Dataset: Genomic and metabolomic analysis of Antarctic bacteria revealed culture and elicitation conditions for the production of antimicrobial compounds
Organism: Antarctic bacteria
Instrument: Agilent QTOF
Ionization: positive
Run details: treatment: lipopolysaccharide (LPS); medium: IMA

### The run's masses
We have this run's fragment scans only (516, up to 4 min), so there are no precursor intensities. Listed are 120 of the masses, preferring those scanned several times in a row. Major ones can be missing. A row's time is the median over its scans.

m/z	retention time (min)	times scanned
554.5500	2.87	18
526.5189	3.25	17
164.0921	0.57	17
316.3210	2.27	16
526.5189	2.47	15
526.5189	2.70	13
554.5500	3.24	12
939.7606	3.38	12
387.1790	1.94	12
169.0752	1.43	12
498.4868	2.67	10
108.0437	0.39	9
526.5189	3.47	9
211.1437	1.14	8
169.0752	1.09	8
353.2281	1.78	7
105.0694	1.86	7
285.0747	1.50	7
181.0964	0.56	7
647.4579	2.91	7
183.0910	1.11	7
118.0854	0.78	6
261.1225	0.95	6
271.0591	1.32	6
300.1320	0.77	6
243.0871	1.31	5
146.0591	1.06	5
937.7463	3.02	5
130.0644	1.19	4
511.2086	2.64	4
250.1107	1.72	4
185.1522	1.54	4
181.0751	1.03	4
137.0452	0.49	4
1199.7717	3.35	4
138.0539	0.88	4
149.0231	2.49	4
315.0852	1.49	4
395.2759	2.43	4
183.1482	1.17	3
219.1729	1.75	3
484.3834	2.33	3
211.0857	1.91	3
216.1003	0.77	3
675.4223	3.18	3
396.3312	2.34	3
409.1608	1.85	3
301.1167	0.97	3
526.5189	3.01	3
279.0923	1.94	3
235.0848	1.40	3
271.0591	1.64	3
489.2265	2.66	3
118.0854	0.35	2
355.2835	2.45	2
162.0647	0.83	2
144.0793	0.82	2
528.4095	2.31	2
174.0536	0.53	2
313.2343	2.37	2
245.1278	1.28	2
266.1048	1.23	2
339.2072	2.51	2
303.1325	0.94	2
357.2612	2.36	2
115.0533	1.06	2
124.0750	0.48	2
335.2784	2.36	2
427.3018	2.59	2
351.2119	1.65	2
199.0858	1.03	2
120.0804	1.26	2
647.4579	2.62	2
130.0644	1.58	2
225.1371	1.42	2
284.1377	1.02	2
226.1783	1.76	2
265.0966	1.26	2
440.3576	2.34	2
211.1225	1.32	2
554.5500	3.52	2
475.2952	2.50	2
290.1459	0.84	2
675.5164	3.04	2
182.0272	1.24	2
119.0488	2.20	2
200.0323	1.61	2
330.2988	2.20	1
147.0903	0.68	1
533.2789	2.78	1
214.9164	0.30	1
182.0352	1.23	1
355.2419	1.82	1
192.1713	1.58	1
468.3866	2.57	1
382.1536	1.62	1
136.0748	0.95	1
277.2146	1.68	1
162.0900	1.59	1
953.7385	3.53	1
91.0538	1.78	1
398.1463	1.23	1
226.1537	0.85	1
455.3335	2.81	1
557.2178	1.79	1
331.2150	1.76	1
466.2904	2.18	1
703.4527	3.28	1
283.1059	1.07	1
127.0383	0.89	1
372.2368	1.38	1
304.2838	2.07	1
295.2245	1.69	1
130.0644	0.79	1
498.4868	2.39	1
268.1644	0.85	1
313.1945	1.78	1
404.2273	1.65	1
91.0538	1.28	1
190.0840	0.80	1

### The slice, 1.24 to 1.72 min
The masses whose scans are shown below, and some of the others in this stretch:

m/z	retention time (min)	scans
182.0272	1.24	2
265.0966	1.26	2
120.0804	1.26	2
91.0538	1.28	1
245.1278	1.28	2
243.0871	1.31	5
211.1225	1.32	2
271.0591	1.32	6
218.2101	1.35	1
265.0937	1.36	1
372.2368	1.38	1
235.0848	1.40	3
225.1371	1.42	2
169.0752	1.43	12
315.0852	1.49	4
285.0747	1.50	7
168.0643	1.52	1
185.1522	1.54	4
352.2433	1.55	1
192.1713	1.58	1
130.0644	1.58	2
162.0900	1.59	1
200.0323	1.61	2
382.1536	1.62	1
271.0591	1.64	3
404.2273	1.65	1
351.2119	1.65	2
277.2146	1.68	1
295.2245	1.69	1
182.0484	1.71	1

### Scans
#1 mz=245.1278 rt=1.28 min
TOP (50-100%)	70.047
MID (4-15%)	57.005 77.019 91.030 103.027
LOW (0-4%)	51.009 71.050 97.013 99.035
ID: Ion formula probably C14H17N2O2+. A better scan would help confirm this. Much of the strong signal is not assigned to this ion.

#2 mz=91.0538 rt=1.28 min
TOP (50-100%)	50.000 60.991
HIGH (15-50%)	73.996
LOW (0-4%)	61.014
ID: Ion formula probably C7H7+. A better scan would help confirm this. Much of the strong signal is not assigned to this ion.

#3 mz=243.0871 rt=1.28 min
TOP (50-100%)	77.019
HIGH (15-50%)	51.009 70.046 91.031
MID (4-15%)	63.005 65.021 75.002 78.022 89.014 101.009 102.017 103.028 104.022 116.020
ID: The ion is C12H11N4O2+. A better scan would help confirm this. Much of the strong signal is not assigned to this ion.

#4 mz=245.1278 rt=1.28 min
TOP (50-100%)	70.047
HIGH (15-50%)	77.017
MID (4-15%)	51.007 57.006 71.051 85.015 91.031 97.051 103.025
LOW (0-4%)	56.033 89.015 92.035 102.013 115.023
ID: Ion formula probably C14H17N2O2+. A better scan would help confirm this. Much of the strong signal is not assigned to this ion.

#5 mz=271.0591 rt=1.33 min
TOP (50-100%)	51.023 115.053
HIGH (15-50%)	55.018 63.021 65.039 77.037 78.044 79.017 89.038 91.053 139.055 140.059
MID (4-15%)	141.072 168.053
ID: The ion is C15H11O5+. A better scan would help confirm this.
Peak assignments:
m/z 115.053 C9H7+
m/z 91.053 C7H7+
m/z 89.038 C7H5+
m/z 79.017 C5H3O+
m/z 77.037 C6H5+
m/z 65.039 C5H5+
m/z 55.018 C3H3O+
m/z 51.023 C4H3+

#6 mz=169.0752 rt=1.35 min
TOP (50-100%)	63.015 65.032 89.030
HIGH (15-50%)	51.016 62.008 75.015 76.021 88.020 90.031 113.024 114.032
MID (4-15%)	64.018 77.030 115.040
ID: The ion is C11H9N2+. A better scan would help confirm this. Much of the strong signal is not assigned to this ion.

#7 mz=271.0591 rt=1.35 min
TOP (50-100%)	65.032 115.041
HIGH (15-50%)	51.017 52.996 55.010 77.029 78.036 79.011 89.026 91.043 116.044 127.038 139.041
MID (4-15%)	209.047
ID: The ion is C15H11O5+. A better scan would help confirm this. Much of the strong signal is not assigned to this ion.

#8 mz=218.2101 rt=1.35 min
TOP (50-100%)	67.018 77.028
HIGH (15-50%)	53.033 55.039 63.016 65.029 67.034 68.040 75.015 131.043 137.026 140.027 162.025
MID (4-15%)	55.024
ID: Ion formula probably C12H28NO2+. A better scan would help confirm this. Much of the strong signal is not assigned to this ion.

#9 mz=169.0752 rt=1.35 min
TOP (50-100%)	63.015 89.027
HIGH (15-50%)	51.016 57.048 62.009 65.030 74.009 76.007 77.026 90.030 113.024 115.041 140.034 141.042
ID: The ion is C11H9N2+. A better scan would help confirm this. Much of the strong signal is not assigned to this ion.

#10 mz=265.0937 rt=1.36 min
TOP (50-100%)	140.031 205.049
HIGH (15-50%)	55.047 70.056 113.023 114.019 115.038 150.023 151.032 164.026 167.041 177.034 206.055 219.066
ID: Ion formula probably C16H13N2O2+. A better scan would help confirm this. Much of the strong signal is not assigned to this ion.

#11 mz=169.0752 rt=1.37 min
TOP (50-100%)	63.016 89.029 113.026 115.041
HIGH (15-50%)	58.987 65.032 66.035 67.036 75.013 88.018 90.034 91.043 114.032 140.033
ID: The ion is C11H9N2+. A better scan would help confirm this. Much of the strong signal is not assigned to this ion.

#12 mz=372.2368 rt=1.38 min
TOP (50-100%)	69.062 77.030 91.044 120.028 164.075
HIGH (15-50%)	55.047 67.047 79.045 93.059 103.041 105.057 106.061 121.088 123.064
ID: No annotation.

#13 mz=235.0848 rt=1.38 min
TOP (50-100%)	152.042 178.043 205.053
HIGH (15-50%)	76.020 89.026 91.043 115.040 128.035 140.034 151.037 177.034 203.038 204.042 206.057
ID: Ion formula probably C15H11N2O+. A better scan would help confirm this. Much of the strong signal is not assigned to this ion.

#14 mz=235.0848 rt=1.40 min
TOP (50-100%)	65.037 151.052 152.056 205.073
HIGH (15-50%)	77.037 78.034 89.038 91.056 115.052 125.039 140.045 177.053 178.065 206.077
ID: Likely formula C15H10N2O ([M+H]+, ion C15H11N2O+). Much of the strong signal is not assigned to this ion.

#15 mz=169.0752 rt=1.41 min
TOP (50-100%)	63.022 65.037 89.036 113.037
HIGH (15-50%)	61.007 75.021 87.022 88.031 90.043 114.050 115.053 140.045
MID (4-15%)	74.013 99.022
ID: The ion is C11H9N2+.
Peak assignments:
m/z 115.053 C9H7+
m/z 113.037 C9H5+
m/z 65.037 C5H5+
m/z 63.022 C5H3+

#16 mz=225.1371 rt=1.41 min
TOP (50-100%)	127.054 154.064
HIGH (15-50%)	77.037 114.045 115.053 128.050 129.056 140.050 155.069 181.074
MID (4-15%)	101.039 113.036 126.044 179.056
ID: Likely formula C15H16N2 ([M+H]+, ion C15H17N2+).
Ranked candidates for C15H16N2 [M+H]+:
0.23 1-butyl-9H-pyrido[3,4-b]indole, CCCCc1nccc2c1[nH]c1ccccc12
0.17 1-(2-methylpropyl)-9H-pyrido[3,4-b]indole, CC(C)Cc1nccc2c1[nH]c1ccccc12
0.60 other
Peak assignments:
m/z 181.074 C12H9N2+
m/z 154.064 C11H8N+
m/z 140.050 C10H6N+
m/z 128.050 C9H6N+
m/z 127.054 C10H7+
m/z 115.053 C9H7+
m/z 101.039 C8H5+
m/z 77.037 C6H5+

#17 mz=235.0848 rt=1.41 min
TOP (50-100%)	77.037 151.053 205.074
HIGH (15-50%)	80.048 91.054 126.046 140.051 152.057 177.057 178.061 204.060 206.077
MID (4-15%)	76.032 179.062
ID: Likely formula C15H10N2O ([M+H]+, ion C15H11N2O+). A better scan would help confirm this.
Peak assignments:
m/z 205.074 C14H9N2+
m/z 179.062 C12H7N2+
m/z 151.053 C12H7+
m/z 91.054 C7H7+
m/z 80.048 C5H6N+
m/z 77.037 C6H5+

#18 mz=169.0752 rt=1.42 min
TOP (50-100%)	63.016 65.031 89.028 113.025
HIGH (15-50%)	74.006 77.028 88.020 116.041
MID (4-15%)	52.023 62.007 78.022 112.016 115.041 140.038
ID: The ion is C11H9N2+. A better scan would help confirm this. Much of the strong signal is not assigned to this ion.

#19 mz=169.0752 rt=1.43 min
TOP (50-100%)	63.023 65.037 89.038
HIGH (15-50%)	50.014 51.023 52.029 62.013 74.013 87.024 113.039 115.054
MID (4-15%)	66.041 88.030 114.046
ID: [M+H]+ of C11H8N2; best candidate, uncertain: Norharman, c1ccc2c(c1)[nH]c1cnccc12.
Ranked candidates for C11H8N2 [M+H]+:
0.53 Norharman, c1ccc2c(c1)[nH]c1cnccc12
0.04 C1=Cc2c[nH]c3cccc(c23)C=N1
0.43 other
Peak assignments:
m/z 115.054 C9H7+
m/z 113.039 C9H5+
m/z 89.038 C7H5+
m/z 65.037 C5H5+
m/z 63.023 C5H3+
m/z 51.023 C4H3+

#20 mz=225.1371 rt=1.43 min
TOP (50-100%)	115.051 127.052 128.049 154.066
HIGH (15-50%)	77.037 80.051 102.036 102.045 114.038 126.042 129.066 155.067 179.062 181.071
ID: Likely formula C15H16N2 ([M+H]+, ion C15H17N2+). A better scan would help confirm this.
Ranked candidates for C15H16N2 [M+H]+:
0.16 1-butyl-9H-pyrido[3,4-b]indole, CCCCc1nccc2c1[nH]c1ccccc12
0.08 Marinoquinoline B, CC(C)Cc1nc2ccccc2c2cc[nH]c12
0.04 1-(2-methylpropyl)-9H-pyrido[3,4-b]indole, CC(C)Cc1nccc2c1[nH]c1ccccc12
0.72 other
Peak assignments:
m/z 154.066 C11H8N+
m/z 128.049 C9H6N+
m/z 127.052 C10H7+
m/z 80.051 C5H6N+
m/z 77.037 C6H5+

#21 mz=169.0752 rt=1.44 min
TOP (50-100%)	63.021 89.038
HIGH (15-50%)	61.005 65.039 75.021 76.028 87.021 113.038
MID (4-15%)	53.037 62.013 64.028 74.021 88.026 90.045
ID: [M+H]+ of C11H8N2; best candidate, uncertain: Norharman, c1ccc2c(c1)[nH]c1cnccc12.
Ranked candidates for C11H8N2 [M+H]+:
0.52 Norharman, c1ccc2c(c1)[nH]c1cnccc12
0.04 C1=Cc2c[nH]c3cccc(c23)C=N1
0.44 other
Peak assignments:
m/z 113.038 C9H5+
m/z 89.038 C7H5+
m/z 65.039 C5H5+
m/z 63.021 C5H3+
m/z 53.037 C4H5+

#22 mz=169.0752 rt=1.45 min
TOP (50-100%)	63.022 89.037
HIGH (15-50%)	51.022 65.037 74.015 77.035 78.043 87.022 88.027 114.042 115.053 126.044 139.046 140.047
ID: Likely formula C11H8N2 ([M+H]+, ion C11H9N2+). A better scan would help confirm this.
Ranked candidates for C11H8N2 [M+H]+:
0.18 Norharman, c1ccc2c(c1)[nH]c1cnccc12
0.07 C1=Cc2c[nH]c3cccc(c23)C=N1
0.75 other
Peak assignments:
m/z 115.053 C9H7+
m/z 89.037 C7H5+
m/z 63.022 C5H3+
m/z 51.022 C4H3+

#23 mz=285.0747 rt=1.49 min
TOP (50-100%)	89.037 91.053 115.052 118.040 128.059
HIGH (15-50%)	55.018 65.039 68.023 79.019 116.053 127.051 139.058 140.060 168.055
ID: Likely formula C16H12O5 ([M+H]+, ion C16H13O5+). A better scan would help confirm this.
Ranked candidates for C16H12O5 [M+H]+:
0.06 Glycitein, COc1cc2c(=O)c(-c3ccc(O)cc3)coc2cc1O
0.05 2,4,6-tris(prop-2-ynoxy)benzoic acid, C#CCOc1cc(OCC#C)c(C(=O)O)c(OCC#C)c1
0.03 (2,5-dioxo-7,8-dihydro-6H-chromen-3-yl) benzoate, O=C(Oc1cc2c(oc1=O)CCCC2=O)c1ccccc1
0.86 other
Peak assignments:
m/z 91.053 C7H7+
m/z 89.037 C7H5+
m/z 79.019 C5H3O+
m/z 65.039 C5H5+
m/z 55.018 C3H3O+

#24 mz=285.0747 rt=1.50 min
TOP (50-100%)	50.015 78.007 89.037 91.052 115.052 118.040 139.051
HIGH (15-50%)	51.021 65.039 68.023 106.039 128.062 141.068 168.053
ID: The ion is C16H13O5+. A better scan would help confirm this. Much of the strong signal is not assigned to this ion.

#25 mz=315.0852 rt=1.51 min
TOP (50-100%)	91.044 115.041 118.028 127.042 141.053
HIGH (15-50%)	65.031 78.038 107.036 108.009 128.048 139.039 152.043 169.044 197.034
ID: The ion is C17H15O6+. A better scan would help confirm this. Much of the strong signal is not assigned to this ion.

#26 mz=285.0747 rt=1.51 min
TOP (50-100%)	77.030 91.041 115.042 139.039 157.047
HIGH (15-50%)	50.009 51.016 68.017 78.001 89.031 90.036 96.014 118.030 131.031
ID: The ion is C16H13O5+. A better scan would help confirm this. Much of the strong signal is not assigned to this ion.

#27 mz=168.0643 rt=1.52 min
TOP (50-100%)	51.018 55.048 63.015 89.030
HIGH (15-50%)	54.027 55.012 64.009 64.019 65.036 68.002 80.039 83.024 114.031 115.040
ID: Ion formula probably C8H10NO3+. A better scan would help confirm this. Much of the strong signal is not assigned to this ion.

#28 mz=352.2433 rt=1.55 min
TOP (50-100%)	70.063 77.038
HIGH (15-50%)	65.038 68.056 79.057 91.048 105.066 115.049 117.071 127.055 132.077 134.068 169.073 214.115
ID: Unassigned.

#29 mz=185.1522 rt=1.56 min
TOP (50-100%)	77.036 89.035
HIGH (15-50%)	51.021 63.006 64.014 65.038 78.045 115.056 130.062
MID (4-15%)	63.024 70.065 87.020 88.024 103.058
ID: Ion formula probably C11H21O2+. Much of the strong signal is not assigned to this ion.

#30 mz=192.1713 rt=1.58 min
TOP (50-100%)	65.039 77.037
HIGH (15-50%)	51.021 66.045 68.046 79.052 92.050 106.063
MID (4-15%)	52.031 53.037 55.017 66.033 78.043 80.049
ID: Unknown.

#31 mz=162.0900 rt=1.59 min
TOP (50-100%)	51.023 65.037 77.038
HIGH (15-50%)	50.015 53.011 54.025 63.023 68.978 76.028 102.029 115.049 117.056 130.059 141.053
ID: Likely formula C10H11NO ([M+H]+, ion C10H12NO+).
Ranked candidates for C10H11NO [M+H]+:
0.10 5-Acryloyl-2,3-dihydro-1H-pyrrolizine, C=CC(=O)c1ccc2n1CCC2
0.90 other
Peak assignments:
m/z 77.038 C6H5+
m/z 65.037 C5H5+
m/z 63.023 C5H3+
m/z 51.023 C4H3+

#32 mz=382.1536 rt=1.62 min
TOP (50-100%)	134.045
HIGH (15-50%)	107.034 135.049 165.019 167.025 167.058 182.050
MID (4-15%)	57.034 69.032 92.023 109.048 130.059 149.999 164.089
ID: [M+H]+ of C16H23N5O4S; best candidate, uncertain: CSc1nc(NCC=C(C)C)c2ncn(C3OC(CO)C(O)C3O)c2n1. Class: Purine nucleosides.
Ranked candidates for C16H23N5O4S [M+H]+:
0.58 CSc1nc(NCC=C(C)C)c2ncn(C3OC(CO)C(O)C3O)c2n1
0.42 other
Peak assignments:
m/z 182.050 C6H8N5S+
m/z 165.019 C8H5O4+
m/z 109.048 C3H9O4+
m/z 92.023 C4H2N3+
m/z 69.032 C4H5O+
m/z 57.034 C3H5O+

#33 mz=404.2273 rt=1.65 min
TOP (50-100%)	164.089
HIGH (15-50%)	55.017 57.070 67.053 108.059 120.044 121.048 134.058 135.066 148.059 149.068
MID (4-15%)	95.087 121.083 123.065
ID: Small ions: 57.070 C4H9+, 55.017 C3H3O+.

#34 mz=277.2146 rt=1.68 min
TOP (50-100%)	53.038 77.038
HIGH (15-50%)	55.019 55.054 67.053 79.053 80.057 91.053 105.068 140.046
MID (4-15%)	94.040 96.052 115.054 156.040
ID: Likely formula C18H28O2 ([M+H]+, ion C18H29O2+).
Peak assignments:
m/z 115.054 C9H7+
m/z 91.053 C7H7+
m/z 79.053 C6H7+
m/z 77.038 C6H5+
m/z 67.053 C5H7+
m/z 55.054 C4H7+
m/z 55.019 C3H3O+
m/z 53.038 C4H5+

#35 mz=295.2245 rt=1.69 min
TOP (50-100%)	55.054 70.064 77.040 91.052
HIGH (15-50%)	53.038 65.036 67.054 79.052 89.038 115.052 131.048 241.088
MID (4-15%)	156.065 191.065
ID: Small ions: 70.064 C4H8N+, 55.054 C4H7+.

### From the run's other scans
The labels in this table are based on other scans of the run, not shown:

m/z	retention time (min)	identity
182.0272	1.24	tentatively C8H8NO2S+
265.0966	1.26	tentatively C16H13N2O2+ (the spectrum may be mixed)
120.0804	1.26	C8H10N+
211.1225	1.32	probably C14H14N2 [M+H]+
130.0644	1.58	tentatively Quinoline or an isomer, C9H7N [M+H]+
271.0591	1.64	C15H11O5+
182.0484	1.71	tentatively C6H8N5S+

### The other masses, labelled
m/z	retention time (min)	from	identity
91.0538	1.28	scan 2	tentatively C7H7+ (the spectrum may be mixed)
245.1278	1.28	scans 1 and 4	tentatively C14H17N2O2+ (the spectrum may be mixed)
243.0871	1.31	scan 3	probably C12H11N4O2+ (the spectrum may be mixed)
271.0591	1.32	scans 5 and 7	probably C15H11O5+
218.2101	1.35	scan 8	tentatively C12H28NO2+ (the spectrum may be mixed)
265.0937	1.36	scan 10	tentatively C16H13N2O2+ (the spectrum may be mixed)
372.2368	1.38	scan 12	unknown
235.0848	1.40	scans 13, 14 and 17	probably C15H10N2O [M+H]+ (the spectrum may be mixed)
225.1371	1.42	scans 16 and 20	probably C15H16N2 [M+H]+
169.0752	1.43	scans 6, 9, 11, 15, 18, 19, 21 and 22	tentatively Norharman, C11H8N2 [M+H]+
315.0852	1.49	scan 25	probably C17H15O6+ (the spectrum may be mixed)
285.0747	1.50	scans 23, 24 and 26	probably C16H12O5 [M+H]+
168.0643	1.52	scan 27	tentatively C8H10NO3+ (the spectrum may be mixed)
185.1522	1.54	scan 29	tentatively C11H21O2+ (the spectrum may be mixed)
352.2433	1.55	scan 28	unknown
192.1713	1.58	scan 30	unknown
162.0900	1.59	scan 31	probably C10H11NO [M+H]+
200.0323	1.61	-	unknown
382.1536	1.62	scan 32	tentatively CSc1nc(NCC=C(C)C)c2ncn(C3OC(CO)C(O)C3O)c2n1, C16H23N5O4S [M+H]+
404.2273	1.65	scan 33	unknown
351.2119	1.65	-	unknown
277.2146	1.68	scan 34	probably C18H28O2 [M+H]+
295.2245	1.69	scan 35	unknown